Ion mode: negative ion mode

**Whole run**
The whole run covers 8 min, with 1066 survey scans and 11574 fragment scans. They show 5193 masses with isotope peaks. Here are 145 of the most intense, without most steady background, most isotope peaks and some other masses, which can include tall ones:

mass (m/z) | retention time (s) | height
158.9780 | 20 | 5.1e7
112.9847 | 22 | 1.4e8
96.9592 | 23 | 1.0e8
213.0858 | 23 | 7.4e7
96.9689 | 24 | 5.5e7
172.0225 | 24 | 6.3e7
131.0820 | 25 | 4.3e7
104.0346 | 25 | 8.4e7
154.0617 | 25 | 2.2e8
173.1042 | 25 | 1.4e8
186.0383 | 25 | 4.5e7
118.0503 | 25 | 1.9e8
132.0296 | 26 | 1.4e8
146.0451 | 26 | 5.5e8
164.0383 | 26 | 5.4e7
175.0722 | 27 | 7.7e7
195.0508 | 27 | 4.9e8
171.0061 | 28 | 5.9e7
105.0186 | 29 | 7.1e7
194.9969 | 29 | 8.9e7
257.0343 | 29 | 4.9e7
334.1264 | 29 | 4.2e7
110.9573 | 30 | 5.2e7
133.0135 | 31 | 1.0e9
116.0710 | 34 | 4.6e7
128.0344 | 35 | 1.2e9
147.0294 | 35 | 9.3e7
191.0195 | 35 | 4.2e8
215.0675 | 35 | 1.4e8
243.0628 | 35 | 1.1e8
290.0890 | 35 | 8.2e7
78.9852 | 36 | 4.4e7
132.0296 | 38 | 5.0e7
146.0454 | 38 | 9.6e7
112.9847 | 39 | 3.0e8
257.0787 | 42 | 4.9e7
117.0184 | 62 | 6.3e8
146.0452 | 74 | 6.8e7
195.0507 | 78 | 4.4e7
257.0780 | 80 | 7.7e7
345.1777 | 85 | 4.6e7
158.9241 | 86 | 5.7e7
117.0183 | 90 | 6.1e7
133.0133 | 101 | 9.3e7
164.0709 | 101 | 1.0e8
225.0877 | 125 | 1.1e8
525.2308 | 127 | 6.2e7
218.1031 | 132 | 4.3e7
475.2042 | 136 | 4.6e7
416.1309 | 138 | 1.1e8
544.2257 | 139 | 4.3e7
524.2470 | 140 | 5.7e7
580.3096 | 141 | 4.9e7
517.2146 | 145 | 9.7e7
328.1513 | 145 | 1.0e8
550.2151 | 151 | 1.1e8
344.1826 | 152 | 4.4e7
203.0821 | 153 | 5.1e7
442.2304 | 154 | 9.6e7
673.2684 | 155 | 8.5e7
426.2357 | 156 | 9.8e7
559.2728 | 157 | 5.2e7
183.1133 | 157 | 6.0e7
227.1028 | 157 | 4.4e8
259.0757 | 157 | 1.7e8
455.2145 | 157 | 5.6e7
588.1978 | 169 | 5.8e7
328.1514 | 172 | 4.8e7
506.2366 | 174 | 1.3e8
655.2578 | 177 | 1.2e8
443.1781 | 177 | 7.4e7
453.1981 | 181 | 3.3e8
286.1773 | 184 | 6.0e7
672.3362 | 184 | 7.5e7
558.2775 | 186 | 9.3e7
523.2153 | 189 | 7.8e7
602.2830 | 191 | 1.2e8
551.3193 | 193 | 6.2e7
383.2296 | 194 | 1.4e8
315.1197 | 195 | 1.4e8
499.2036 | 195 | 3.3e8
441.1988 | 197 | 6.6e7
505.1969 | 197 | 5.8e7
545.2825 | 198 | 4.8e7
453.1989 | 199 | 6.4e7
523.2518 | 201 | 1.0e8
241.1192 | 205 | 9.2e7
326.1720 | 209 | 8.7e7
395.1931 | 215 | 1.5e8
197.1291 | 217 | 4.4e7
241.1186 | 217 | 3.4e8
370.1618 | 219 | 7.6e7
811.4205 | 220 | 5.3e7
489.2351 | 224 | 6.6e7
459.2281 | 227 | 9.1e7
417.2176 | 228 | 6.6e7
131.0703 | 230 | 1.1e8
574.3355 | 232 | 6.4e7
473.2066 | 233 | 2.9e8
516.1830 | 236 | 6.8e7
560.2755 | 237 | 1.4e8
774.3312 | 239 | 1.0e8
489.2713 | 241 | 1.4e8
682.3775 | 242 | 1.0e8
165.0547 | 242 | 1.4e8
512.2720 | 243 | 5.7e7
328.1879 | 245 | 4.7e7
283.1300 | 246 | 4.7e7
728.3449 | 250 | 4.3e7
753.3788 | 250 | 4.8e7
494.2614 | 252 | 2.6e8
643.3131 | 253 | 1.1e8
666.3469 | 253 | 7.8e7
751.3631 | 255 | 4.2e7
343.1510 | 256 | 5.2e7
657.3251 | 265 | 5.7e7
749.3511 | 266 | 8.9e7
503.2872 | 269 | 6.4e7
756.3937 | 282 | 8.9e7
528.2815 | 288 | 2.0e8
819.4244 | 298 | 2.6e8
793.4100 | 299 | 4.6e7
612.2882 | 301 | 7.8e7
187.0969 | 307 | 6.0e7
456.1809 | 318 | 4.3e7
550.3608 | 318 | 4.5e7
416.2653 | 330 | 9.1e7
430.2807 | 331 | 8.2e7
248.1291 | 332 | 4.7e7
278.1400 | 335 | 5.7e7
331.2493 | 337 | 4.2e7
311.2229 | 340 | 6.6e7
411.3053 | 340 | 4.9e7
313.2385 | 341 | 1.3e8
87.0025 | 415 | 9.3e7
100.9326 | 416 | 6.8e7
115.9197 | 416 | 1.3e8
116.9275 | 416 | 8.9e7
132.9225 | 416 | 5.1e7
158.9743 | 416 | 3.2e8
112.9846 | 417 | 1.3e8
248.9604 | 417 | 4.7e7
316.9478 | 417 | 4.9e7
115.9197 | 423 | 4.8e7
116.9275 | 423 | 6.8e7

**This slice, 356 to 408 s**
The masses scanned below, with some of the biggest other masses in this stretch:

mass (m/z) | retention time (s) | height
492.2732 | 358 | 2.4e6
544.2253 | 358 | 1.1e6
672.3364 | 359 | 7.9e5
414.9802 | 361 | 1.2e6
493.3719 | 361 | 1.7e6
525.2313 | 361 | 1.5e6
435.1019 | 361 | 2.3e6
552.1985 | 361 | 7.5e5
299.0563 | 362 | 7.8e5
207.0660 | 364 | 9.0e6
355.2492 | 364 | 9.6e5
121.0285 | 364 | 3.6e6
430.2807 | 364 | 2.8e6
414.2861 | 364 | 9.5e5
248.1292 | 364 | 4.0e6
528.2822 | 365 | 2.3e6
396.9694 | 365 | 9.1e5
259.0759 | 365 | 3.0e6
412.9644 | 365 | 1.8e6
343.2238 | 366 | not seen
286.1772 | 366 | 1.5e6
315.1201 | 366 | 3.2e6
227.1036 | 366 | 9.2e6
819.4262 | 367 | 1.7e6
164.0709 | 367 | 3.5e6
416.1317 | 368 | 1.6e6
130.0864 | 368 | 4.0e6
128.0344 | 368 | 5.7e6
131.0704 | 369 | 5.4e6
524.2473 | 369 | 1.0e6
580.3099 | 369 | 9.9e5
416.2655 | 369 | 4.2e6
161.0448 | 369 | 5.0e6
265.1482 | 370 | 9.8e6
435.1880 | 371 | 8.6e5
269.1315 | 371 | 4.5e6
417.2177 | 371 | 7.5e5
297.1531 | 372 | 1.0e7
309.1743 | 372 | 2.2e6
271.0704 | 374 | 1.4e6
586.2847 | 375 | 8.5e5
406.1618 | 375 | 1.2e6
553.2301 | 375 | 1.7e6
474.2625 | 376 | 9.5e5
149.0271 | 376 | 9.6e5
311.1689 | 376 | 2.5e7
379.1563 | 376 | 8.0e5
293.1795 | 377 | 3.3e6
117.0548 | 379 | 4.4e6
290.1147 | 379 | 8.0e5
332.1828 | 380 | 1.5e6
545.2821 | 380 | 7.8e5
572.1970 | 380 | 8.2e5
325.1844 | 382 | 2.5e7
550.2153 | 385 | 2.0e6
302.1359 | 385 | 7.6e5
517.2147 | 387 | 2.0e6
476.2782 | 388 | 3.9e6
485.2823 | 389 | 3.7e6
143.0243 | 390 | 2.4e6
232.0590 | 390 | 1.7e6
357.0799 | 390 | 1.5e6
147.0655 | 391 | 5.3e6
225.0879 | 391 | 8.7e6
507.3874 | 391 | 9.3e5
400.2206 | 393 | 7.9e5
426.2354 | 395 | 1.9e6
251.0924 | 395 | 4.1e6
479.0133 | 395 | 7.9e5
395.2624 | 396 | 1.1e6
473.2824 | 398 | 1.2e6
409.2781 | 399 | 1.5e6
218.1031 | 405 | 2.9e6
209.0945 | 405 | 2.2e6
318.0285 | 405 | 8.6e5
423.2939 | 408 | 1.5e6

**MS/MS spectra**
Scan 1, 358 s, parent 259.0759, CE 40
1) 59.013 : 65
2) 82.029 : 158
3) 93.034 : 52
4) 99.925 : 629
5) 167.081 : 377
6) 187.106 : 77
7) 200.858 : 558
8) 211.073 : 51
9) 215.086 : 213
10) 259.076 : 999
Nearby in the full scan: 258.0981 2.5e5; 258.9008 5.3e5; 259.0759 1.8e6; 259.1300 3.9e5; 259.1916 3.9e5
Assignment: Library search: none. No formula scored well. Losses from the precursor: CO2 to 215.086. Small ions: 82.029 C4H4NO-, 59.013 C2H3O2-.

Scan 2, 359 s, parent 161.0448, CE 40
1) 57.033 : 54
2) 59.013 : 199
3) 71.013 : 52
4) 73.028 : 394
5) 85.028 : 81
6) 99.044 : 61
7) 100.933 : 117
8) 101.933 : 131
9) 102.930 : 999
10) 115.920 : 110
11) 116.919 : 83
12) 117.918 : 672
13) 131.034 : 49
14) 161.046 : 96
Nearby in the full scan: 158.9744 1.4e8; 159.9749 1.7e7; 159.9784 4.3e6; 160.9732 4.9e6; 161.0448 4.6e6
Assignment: Ion formula probably C6H9O5-. Some main peaks are unassigned, so the spectrum may be mixed. The spectrum may be mixed.

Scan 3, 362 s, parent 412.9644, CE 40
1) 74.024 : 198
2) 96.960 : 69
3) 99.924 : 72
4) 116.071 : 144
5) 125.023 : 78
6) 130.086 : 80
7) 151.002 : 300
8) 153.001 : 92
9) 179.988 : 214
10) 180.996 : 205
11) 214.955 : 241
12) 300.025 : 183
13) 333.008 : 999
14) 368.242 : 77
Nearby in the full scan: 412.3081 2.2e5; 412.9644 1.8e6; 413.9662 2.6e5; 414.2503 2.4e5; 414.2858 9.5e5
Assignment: C15H9O10S2-; most likely C15H10O10S2 as [M-H]-. No structure assigned.

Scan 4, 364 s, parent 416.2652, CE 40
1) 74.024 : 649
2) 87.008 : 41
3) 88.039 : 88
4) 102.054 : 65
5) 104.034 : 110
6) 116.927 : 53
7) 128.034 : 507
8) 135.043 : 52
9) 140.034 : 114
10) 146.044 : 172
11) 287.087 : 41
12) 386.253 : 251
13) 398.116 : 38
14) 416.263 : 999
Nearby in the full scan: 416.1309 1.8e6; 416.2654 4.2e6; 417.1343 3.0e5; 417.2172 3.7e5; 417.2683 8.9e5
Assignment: Ion formula probably C21H38NO7-.
Peak formulas, by exact mass: 74.024: C2H4NO2- | 87.008: C3H3O3- | 88.039: C3H6NO2- | 102.054: C4H8NO2- | 104.034: C3H6NO3- | 128.034: C5H6NO3- | 135.043: C8H7O2- | 140.034: C6H6NO3- | 146.044: C5H8NO4- | 386.253: C20H36NO6- (loss of CH2O) | 416.263: C21H38NO7- (precursor)

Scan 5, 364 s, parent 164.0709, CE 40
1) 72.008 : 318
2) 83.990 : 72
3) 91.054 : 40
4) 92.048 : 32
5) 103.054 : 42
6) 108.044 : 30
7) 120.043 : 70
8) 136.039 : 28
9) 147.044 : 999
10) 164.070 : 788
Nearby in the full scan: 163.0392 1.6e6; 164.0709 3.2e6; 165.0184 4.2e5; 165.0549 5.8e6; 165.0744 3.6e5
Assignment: The ion is C9H10NO2-.
Peak formulas, by exact mass: 72.008: C2H2NO2- (loss of C7H8) | 103.054: C8H7- (loss of CH3NO2) | 147.044: C9H7O2- (loss of NH3) | 164.070: C9H10NO2- (precursor)

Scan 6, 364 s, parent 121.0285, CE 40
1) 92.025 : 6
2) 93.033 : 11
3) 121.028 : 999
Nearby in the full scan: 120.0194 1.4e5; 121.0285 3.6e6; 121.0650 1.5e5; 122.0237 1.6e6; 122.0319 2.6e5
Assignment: C7H5O2-; most likely C7H6O2 as [M-H]-. No structure assigned.
Peak formulas, by exact mass: 93.033: C6H5O- (loss of CO) | 121.028: C7H5O2- (precursor)

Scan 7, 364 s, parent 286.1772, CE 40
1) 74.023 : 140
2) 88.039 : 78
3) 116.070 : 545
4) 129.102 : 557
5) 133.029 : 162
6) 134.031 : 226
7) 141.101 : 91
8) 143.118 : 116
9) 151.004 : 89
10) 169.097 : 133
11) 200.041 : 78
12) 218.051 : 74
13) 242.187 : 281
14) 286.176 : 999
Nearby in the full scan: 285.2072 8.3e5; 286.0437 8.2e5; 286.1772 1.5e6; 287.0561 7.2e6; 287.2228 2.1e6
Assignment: C13H24N3O4-; most likely C13H25N3O4 as [M-H]-. No structure assigned.
Peak formulas, by exact mass: 74.023: C2H4NO2- | 88.039: C3H6NO2- (loss of C10H18N2O2) | 116.070: C5H10NO2- (loss of C8H14N2O2) | 129.102: C6H13N2O- (loss of C7H11NO3) | 133.029: C8H5O2- | 141.101: C7H13N2O- (loss of C6H11NO3) | 143.118: C7H15N2O- (loss of C6H9NO3) | 169.097: C8H13N2O2- (loss of C5H11NO2) | 242.187: C12H24N3O2- (loss of CO2) | 286.176: C13H24N3O4- (precursor)

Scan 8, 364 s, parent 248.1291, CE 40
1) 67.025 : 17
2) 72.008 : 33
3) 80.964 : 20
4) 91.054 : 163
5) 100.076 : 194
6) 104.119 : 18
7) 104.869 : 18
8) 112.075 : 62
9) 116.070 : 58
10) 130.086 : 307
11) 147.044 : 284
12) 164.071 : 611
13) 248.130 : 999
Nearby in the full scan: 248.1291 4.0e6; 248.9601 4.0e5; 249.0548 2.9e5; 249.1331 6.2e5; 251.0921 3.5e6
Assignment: [M-H]- of C14H19NO3. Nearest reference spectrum 2-pentanamido-3-phenylpropanoic acid, CCCCC(=O)NC(Cc1ccccc1)C(=O)O; the fit is partial, so an isomer is as likely.
Peak formulas, by exact mass: 91.054: C7H7- (loss of C7H11NO3) | 100.076: C5H10NO- (loss of C9H8O2) | 112.075: C6H10NO- (loss of C8H8O2) | 147.044: C9H7O2- (loss of C5H11NO) | 164.071: C9H10NO2- (loss of C5H8O) | 248.130: C14H18NO3- (precursor)

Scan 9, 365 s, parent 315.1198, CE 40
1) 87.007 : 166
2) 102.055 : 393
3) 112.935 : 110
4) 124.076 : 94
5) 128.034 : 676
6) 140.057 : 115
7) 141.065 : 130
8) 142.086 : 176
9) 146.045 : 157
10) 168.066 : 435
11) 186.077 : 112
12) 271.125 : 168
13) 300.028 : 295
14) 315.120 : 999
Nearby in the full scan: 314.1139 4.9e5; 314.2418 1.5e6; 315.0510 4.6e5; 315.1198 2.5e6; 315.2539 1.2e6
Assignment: The ion is C13H19N2O7-. Likely class: Carboxylic acids and derivatives.
Peak formulas, by exact mass: 87.007: C3H3O3- | 102.055: C4H8NO2- | 124.076: C7H10NO- (loss of C6H9NO6) | 128.034: C5H6NO3- (loss of C8H13NO4) | 141.065: C6H9N2O2- (loss of C7H10O5) | 142.086: C7H12NO2- (loss of C6H7NO5) | 146.045: C5H8NO4- (loss of C8H11NO3) | 168.066: C8H10NO3- (loss of C5H9NO4) | 271.125: C12H19N2O5- (loss of CO2) | 315.120: C13H19N2O7- (precursor)

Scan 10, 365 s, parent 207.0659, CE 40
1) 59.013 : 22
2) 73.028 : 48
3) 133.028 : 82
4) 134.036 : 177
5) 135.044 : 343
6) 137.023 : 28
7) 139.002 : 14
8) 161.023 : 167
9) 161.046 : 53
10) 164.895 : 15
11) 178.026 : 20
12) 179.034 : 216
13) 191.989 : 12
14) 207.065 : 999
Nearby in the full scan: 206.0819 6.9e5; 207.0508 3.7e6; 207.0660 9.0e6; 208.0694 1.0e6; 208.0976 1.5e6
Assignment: [M-H]-, C11H12O4, CCOC(=O)C=Cc1ccc(O)c(O)c1, Ethyl caffeate [level 2].
Peak formulas, by exact mass: 133.028: C8H5O2- (*C=Cc1ccc(O)c(O)c1) | 135.044: C8H7O2- (*C=Cc1ccc(O)c(O)c1) | 137.023: C7H5O3- (loss of C4H6O) | 161.023: C9H5O3- (loss of C2H6O) | 179.034: C9H7O4- caffeate | 207.065: C11H11O4- (precursor)

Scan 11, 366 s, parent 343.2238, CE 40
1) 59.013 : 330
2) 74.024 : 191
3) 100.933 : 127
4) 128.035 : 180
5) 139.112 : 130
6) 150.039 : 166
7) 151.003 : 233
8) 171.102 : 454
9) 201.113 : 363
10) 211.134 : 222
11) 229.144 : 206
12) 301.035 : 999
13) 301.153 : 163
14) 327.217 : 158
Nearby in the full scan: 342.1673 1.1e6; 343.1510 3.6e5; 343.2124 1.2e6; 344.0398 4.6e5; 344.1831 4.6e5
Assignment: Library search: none. No formula scored well. Small ions: 74.024 C2H4NO2-, 59.013 C2H3O2-.

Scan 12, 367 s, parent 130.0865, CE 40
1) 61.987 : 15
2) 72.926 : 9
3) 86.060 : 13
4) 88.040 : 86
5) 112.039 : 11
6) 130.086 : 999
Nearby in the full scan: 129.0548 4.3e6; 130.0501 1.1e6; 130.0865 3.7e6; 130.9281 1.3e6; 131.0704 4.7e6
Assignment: The ion is C6H12NO2-. Likely class: Carboxylic acids and derivatives.
Peak formulas, by exact mass: 86.060: C4H8NO- (loss of C2H4O) | 88.040: C3H6NO2- (loss of C3H6) | 130.086: C6H12NO2- (precursor)

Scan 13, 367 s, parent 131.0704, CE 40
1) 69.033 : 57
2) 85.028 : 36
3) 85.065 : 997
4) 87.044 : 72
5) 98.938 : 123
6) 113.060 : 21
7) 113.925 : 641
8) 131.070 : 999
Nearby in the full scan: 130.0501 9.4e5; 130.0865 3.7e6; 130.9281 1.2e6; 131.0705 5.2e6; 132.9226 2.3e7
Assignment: The ion is C6H11O3-.
Peak formulas, by exact mass: 69.033: C4H5O- (loss of C2H6O2) | 85.065: C5H9O- (loss of CH2O2) | 87.044: C4H7O2- (loss of C2H4O) | 131.070: C6H11O3- (precursor)

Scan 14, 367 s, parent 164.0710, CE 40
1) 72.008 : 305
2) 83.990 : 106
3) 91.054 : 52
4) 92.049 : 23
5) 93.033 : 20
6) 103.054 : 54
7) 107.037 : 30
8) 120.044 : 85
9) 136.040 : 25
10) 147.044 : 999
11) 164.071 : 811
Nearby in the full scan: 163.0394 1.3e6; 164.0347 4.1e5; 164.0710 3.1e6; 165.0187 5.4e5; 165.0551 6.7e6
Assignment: The ion is C9H10NO2-.
Peak formulas, by exact mass: 72.008: C2H2NO2- (loss of C7H8) | 91.054: C7H7- (loss of C2H3NO2) | 103.054: C8H7- (loss of CH3NO2) | 120.044: C7H6NO- (loss of C2H4O) | 147.044: C9H7O2- (loss of NH3) | 164.071: C9H10NO2- (precursor)

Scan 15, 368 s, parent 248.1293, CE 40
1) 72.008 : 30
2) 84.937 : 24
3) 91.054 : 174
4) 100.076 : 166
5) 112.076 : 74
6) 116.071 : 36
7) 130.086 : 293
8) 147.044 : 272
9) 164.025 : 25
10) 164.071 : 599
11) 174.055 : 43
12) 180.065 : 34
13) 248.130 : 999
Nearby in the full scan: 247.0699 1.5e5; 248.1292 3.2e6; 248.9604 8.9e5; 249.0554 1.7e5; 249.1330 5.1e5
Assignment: C14H19NO3, [M-H]-: 2-pentanamido-3-phenylpropanoic acid or an isomer (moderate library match). CCCCC(=O)NC(Cc1ccccc1)C(=O)O.
Peak formulas, by exact mass: 91.054: C7H7- (loss of C7H11NO3) | 100.076: C5H10NO- (loss of C9H8O2) | 112.076: C6H10NO- (loss of C8H8O2) | 147.044: C9H7O2- (loss of C5H11NO) | 164.071: C9H10NO2- (loss of C5H8O) | 248.130: C14H18NO3- (precursor)

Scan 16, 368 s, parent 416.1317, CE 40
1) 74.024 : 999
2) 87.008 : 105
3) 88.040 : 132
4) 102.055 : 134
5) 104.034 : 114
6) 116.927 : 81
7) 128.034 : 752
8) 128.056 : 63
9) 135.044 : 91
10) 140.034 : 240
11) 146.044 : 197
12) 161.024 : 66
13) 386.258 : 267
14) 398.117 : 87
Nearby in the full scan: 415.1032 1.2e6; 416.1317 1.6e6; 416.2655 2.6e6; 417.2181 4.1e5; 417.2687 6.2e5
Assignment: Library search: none. Formula candidates: C14H27NO11P-, score 0.64; C16H22N3O10-, score 0.29. Top candidate: [M-H]- of C14H28NO11P. Under C14H27NO11P-: peaks explained: 398.117 C14H25NO10P-, 161.024 C9H5O3-, 146.044 C5H8NO4-, 140.034 C6H6NO3-, 135.044 C8H7O2-, 128.034 C5H6NO3-, 104.034 C3H6NO3-, 102.055 C4H8NO2-, 88.040 C3H6NO2-, 87.008 C3H3O3-, 74.024 C2H4NO2-. The spectrum may be mixed.

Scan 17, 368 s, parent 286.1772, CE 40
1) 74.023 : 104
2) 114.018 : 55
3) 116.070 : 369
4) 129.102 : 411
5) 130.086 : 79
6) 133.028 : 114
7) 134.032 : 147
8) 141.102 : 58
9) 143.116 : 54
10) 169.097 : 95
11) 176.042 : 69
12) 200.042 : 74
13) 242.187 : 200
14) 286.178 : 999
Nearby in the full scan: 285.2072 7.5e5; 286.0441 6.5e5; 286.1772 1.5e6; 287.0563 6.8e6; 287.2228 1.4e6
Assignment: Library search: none. No formula scored well. Losses from the precursor: CO2 to 242.187. Small ions: 116.070 C5H10NO2-, 114.018 C4H4NO3-, 74.023 C2H4NO2-.

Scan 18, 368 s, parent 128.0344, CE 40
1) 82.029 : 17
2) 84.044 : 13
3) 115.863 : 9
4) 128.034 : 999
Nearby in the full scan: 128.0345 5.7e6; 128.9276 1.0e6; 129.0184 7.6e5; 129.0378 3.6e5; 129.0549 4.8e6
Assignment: The ion is C5H6NO3-. Possibly formed in the source.
Peak formulas, by exact mass: 82.029: C4H4NO- (loss of CH2O2) | 84.044: C4H6NO- (loss of CO2) | 128.034: C5H6NO3- (precursor)

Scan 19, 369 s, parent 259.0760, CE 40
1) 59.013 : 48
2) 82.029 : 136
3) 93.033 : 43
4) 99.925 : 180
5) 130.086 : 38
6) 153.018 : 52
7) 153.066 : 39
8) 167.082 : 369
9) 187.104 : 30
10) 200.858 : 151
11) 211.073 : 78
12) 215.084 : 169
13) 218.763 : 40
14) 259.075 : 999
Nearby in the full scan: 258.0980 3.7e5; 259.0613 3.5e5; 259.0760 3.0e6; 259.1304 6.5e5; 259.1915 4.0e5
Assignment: Ion formula probably C10H15N2O4S-.
Peak formulas, by exact mass: 59.013: C2H3O2- | 82.029: C4H4NO- (loss of C6H11NO3S) | 93.033: C6H5O- (loss of C4H10N2O3S) | 130.086: C6H12NO2- (loss of C4H3NO2S) | 153.018: C7H5O4- (loss of C3H10N2S) | 153.066: C7H9N2O2- (loss of C3H6O2S) | 167.082: C8H11N2O2- (loss of C2H4O2S) | 215.084: C9H15N2O2S- (loss of CO2) | 259.075: C10H15N2O4S- (precursor)

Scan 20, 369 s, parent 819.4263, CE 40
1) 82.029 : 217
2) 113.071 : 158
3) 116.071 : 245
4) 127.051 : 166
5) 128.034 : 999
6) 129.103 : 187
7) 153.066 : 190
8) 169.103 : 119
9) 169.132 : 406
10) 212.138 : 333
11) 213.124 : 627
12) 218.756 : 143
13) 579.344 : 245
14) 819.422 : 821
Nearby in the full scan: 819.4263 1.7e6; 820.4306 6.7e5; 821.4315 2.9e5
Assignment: C38H59N8O12-; most likely C38H60N8O12 as [M-H]-. No structure assigned.
Peak formulas, by exact mass: 82.029: C4H4NO- | 113.071: C5H9N2O- | 116.071: C5H10NO2- | 127.051: C5H7N2O2- | 128.034: C5H6NO3- | 129.103: C6H13N2O- | 153.066: C7H9N2O2- | 169.132: C9H17N2O- | 212.138: C10H18N3O2- | 213.124: C10H17N2O3- | 819.422: C38H59N8O12- (precursor)

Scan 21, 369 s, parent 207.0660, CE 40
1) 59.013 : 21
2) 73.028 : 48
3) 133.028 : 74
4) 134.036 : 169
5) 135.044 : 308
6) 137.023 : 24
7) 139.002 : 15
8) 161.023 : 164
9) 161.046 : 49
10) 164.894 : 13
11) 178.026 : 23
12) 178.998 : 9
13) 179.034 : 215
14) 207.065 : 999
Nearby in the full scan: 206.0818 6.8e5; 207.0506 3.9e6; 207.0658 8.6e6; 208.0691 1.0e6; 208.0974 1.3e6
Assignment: Ethyl caffeate, C11H12O4, [M-H]-, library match (level 2). SMILES CCOC(=O)C=Cc1ccc(O)c(O)c1.
Peak formulas, by exact mass: 133.028: C8H5O2- (*C=Cc1ccc(O)c(O)c1) | 135.044: C8H7O2- (*C=Cc1ccc(O)c(O)c1) | 137.023: C7H5O3- (loss of C4H6O) | 161.023: C9H5O3- (loss of C2H6O) | 179.034: C9H7O4- caffeate | 207.065: C11H11O4- (precursor)

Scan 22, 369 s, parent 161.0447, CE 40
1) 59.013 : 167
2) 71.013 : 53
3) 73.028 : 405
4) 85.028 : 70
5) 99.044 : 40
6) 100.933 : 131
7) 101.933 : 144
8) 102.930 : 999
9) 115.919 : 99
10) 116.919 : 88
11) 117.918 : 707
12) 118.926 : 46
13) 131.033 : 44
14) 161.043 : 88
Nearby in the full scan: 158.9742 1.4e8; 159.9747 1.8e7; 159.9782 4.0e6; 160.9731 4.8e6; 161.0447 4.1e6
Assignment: Ion formula probably C6H9O5-. Some main peaks are unassigned, so the spectrum may be mixed. The spectrum may be mixed.

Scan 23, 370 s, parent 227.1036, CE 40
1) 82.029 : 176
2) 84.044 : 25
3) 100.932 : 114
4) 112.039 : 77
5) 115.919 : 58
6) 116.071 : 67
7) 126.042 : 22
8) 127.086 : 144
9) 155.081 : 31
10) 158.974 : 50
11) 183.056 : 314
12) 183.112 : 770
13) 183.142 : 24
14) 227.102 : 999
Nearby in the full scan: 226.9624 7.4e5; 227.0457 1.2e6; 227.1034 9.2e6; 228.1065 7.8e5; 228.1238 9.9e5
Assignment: [M-H]- of C10H16N2O4; probably Pyroglutamylvaline, CC(C)C(NC(=O)C1CCC(=O)N1)C(=O)O or a near isomer.
Peak formulas, by exact mass: 82.029: C4H4NO- (loss of C6H11NO3) | 112.039: C5H6NO2- (loss of C5H9NO2) | 116.071: C5H10NO2- (loss of C5H5NO2) | 127.086: C6H11N2O- (loss of C4H4O3) | 155.081: C7H11N2O2- (loss of C3H4O2) | 183.112: C9H15N2O2- (loss of CO2) | 227.102: C10H15N2O4- (precursor)

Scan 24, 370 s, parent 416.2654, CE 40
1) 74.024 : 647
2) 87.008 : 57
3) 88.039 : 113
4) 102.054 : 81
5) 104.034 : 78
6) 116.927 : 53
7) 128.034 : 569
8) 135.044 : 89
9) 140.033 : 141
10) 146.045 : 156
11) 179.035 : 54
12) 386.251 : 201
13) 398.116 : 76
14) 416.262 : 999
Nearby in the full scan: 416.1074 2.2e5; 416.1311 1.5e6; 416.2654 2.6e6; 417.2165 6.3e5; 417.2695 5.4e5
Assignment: Ion formula probably C21H38NO7-.
Peak formulas, by exact mass: 74.024: C2H4NO2- | 87.008: C3H3O3- | 88.039: C3H6NO2- | 102.054: C4H8NO2- | 104.034: C3H6NO3- | 128.034: C5H6NO3- | 135.044: C8H7O2- | 140.033: C6H6NO3- | 146.045: C5H8NO4- | 386.251: C20H36NO6- (loss of CH2O) | 416.262: C21H38NO7- (precursor)

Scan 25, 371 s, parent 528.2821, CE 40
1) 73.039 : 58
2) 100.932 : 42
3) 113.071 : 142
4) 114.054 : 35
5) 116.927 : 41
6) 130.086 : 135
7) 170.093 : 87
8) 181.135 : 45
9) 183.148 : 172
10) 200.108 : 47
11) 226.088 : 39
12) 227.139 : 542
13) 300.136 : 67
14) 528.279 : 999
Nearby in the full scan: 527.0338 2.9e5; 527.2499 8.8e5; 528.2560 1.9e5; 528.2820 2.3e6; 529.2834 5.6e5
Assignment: C27H38N5O6-; most likely C27H39N5O6 as [M-H]-. No structure assigned.
Peak formulas, by exact mass: 113.071: C5H9N2O- | 130.086: C6H12NO2- | 183.148: C10H19N2O- | 227.139: C11H19N2O3- | 528.279: C27H38N5O6- (precursor)
Candidates for C27H39N5O6 [M-H]-, with the chance of each: 16% CC(C)CC(NC(=O)C1CCCN1C(=O)C(Cc1ccccc1)NC(=O)C1CCCN1C(=O)CN)C(=O)O | 8% CCC(C)C(NC(=O)C1CCCN1C(=O)C(Cc1ccccc1)NC(=O)C1CCCN1C(=O)CN)C(=O)O | 76% other

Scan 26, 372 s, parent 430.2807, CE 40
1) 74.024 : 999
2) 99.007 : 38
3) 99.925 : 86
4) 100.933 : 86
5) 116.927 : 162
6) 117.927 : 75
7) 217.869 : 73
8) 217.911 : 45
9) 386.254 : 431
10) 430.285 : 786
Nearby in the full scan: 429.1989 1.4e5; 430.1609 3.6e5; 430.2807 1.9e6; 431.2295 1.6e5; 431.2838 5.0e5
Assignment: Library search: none. Formula candidates: C22H40NO7-, score 0.60. Under C22H40NO7-: assigned ions: 386.254 C20H36NO6-, 74.024 C2H4NO2-.

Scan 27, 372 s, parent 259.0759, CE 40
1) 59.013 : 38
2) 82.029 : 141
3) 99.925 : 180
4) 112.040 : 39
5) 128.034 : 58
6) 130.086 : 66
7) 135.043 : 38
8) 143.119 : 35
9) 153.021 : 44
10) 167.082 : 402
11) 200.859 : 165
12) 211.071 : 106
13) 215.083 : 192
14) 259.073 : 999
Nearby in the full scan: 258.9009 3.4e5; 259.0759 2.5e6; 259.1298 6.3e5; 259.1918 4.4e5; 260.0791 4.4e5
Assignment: Ion formula probably C10H15N2O4S-.
Peak formulas, by exact mass: 59.013: C2H3O2- | 82.029: C4H4NO- (loss of C6H11NO3S) | 112.040: C5H6NO2- (loss of C5H9NO2S) | 128.034: C5H6NO3- (loss of C5H9NOS) | 130.086: C6H12NO2- (loss of C4H3NO2S) | 135.043: C8H7O2- (loss of C2H8N2O2S) | 153.021: C4H9O4S- (loss of C6H6N2) | 167.082: C8H11N2O2- (loss of C2H4O2S) | 211.071: C9H11N2O4- (loss of CH4S) | 215.083: C9H15N2O2S- (loss of CO2) | 259.073: C10H15N2O4S- (precursor)

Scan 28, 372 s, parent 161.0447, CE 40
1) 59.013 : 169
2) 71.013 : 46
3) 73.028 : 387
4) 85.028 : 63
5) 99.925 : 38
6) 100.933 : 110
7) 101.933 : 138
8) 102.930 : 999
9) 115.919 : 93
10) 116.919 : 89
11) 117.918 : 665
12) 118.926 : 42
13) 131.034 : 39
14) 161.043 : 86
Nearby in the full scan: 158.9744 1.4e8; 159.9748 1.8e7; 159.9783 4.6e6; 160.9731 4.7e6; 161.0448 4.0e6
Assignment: Ion formula probably C6H9O5-. Some main peaks are unassigned, so the spectrum may be mixed. The spectrum may be mixed.

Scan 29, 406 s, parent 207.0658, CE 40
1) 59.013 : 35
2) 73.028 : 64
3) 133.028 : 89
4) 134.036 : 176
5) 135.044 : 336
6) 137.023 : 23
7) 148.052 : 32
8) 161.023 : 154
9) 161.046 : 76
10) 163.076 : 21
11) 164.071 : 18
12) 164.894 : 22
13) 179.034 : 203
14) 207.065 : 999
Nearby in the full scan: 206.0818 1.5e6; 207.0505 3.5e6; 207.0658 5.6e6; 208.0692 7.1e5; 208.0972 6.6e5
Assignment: Tentative: Ethyl caffeate (C11H12O4, [M-H]-), CCOC(=O)C=Cc1ccc(O)c(O)c1, or a close isomer.
Peak formulas, by exact mass: 133.028: C8H5O2- (loss of C3H6O2) | 135.044: C8H7O2- (loss of C3H4O2) | 137.023: C7H5O3- (loss of C4H6O) | 161.023: C9H5O3- (loss of C2H6O) | 179.034: C9H7O4- (loss of C2H4) | 207.065: C11H11O4- (precursor)

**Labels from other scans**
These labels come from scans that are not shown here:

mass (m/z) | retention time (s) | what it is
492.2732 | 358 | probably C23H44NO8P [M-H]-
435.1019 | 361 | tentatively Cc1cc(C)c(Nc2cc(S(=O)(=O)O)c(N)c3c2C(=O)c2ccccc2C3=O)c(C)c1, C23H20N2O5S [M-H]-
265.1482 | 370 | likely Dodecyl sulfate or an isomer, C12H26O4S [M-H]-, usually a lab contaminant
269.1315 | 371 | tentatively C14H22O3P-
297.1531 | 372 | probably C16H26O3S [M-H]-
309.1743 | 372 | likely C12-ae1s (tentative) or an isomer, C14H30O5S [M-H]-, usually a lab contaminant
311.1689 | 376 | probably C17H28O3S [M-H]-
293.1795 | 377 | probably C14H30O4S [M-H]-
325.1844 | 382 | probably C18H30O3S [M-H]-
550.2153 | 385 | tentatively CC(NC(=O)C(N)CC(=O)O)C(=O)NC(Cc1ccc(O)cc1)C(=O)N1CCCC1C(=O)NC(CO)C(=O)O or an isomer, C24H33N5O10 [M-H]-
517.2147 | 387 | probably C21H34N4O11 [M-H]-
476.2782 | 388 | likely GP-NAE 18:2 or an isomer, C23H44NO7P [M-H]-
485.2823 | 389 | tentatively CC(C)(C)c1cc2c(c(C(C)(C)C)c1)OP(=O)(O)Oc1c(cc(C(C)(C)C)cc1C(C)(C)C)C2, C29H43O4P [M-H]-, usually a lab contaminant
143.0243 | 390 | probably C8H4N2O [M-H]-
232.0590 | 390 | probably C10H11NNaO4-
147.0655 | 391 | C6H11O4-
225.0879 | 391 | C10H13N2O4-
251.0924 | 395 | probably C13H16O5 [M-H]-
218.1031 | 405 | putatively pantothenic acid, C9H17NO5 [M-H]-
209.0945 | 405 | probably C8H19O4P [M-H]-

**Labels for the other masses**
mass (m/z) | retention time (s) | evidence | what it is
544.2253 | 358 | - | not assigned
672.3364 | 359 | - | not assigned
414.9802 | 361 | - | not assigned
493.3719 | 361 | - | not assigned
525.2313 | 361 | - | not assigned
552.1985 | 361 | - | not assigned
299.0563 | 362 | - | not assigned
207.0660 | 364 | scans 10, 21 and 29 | putatively Ethyl caffeate, C11H12O4 [M-H]-
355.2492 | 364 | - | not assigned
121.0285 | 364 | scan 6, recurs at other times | probably C7H6O2 [M-H]- (perhaps background, or a peak's tail)
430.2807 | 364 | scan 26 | not assigned
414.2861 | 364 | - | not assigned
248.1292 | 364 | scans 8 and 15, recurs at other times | tentatively 2-pentanamido-3-phenylpropanoic acid or an isomer, C14H19NO3 [M-H]- (perhaps background, or a peak's tail)
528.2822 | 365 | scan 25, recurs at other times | probably C27H39N5O6 [M-H]- (perhaps background, or a peak's tail)
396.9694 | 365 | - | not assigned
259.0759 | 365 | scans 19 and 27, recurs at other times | tentatively C10H15N2O4S- (perhaps background, or a peak's tail)
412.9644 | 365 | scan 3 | probably C15H10O10S2 [M-H]-
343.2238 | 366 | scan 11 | not assigned
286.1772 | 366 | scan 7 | probably C13H25N3O4 [M-H]-
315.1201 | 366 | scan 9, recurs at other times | C13H19N2O7- (perhaps background, or a peak's tail)
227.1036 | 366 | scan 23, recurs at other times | likely Pyroglutamylvaline or an isomer, C10H16N2O4 [M-H]- (perhaps background, or a peak's tail)
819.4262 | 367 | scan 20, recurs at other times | probably C38H60N8O12 [M-H]- (perhaps background, or a peak's tail)
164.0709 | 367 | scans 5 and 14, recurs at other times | C9H10NO2- (perhaps background, or a peak's tail)
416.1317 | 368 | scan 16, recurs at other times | not assigned (perhaps background, or a peak's tail)
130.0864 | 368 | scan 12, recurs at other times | C6H12NO2- (perhaps background, or a peak's tail)
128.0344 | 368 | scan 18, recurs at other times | C5H6NO3- (perhaps background, or a peak's tail)
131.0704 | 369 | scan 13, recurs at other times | C6H11O3- (perhaps background, or a peak's tail)
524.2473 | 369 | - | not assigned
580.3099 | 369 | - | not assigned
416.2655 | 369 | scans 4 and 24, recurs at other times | tentatively C21H38NO7- (perhaps background, or a peak's tail)
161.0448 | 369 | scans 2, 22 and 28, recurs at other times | tentatively C6H9O5- (the spectrum may be mixed) (perhaps background, or a peak's tail)
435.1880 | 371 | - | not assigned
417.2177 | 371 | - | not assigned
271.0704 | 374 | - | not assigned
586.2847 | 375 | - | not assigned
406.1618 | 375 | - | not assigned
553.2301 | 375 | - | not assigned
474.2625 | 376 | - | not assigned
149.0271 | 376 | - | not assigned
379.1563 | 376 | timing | probably [M-H+HCOONa]- of the molecule that gives 311.1689 (C17H28O3S)
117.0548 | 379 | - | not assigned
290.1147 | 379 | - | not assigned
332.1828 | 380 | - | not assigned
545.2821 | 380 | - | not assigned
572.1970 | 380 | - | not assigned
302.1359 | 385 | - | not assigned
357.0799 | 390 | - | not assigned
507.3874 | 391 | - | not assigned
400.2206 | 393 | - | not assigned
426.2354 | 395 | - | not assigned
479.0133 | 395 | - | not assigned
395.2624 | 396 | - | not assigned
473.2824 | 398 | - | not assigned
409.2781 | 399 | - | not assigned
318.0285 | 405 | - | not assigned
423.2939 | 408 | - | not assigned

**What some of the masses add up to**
- At 376 s, 2 masses probably come from one molecule, C17H28O3S: 311.1689 [M-H]- and 379.1563 [M-H+HCOONa]-.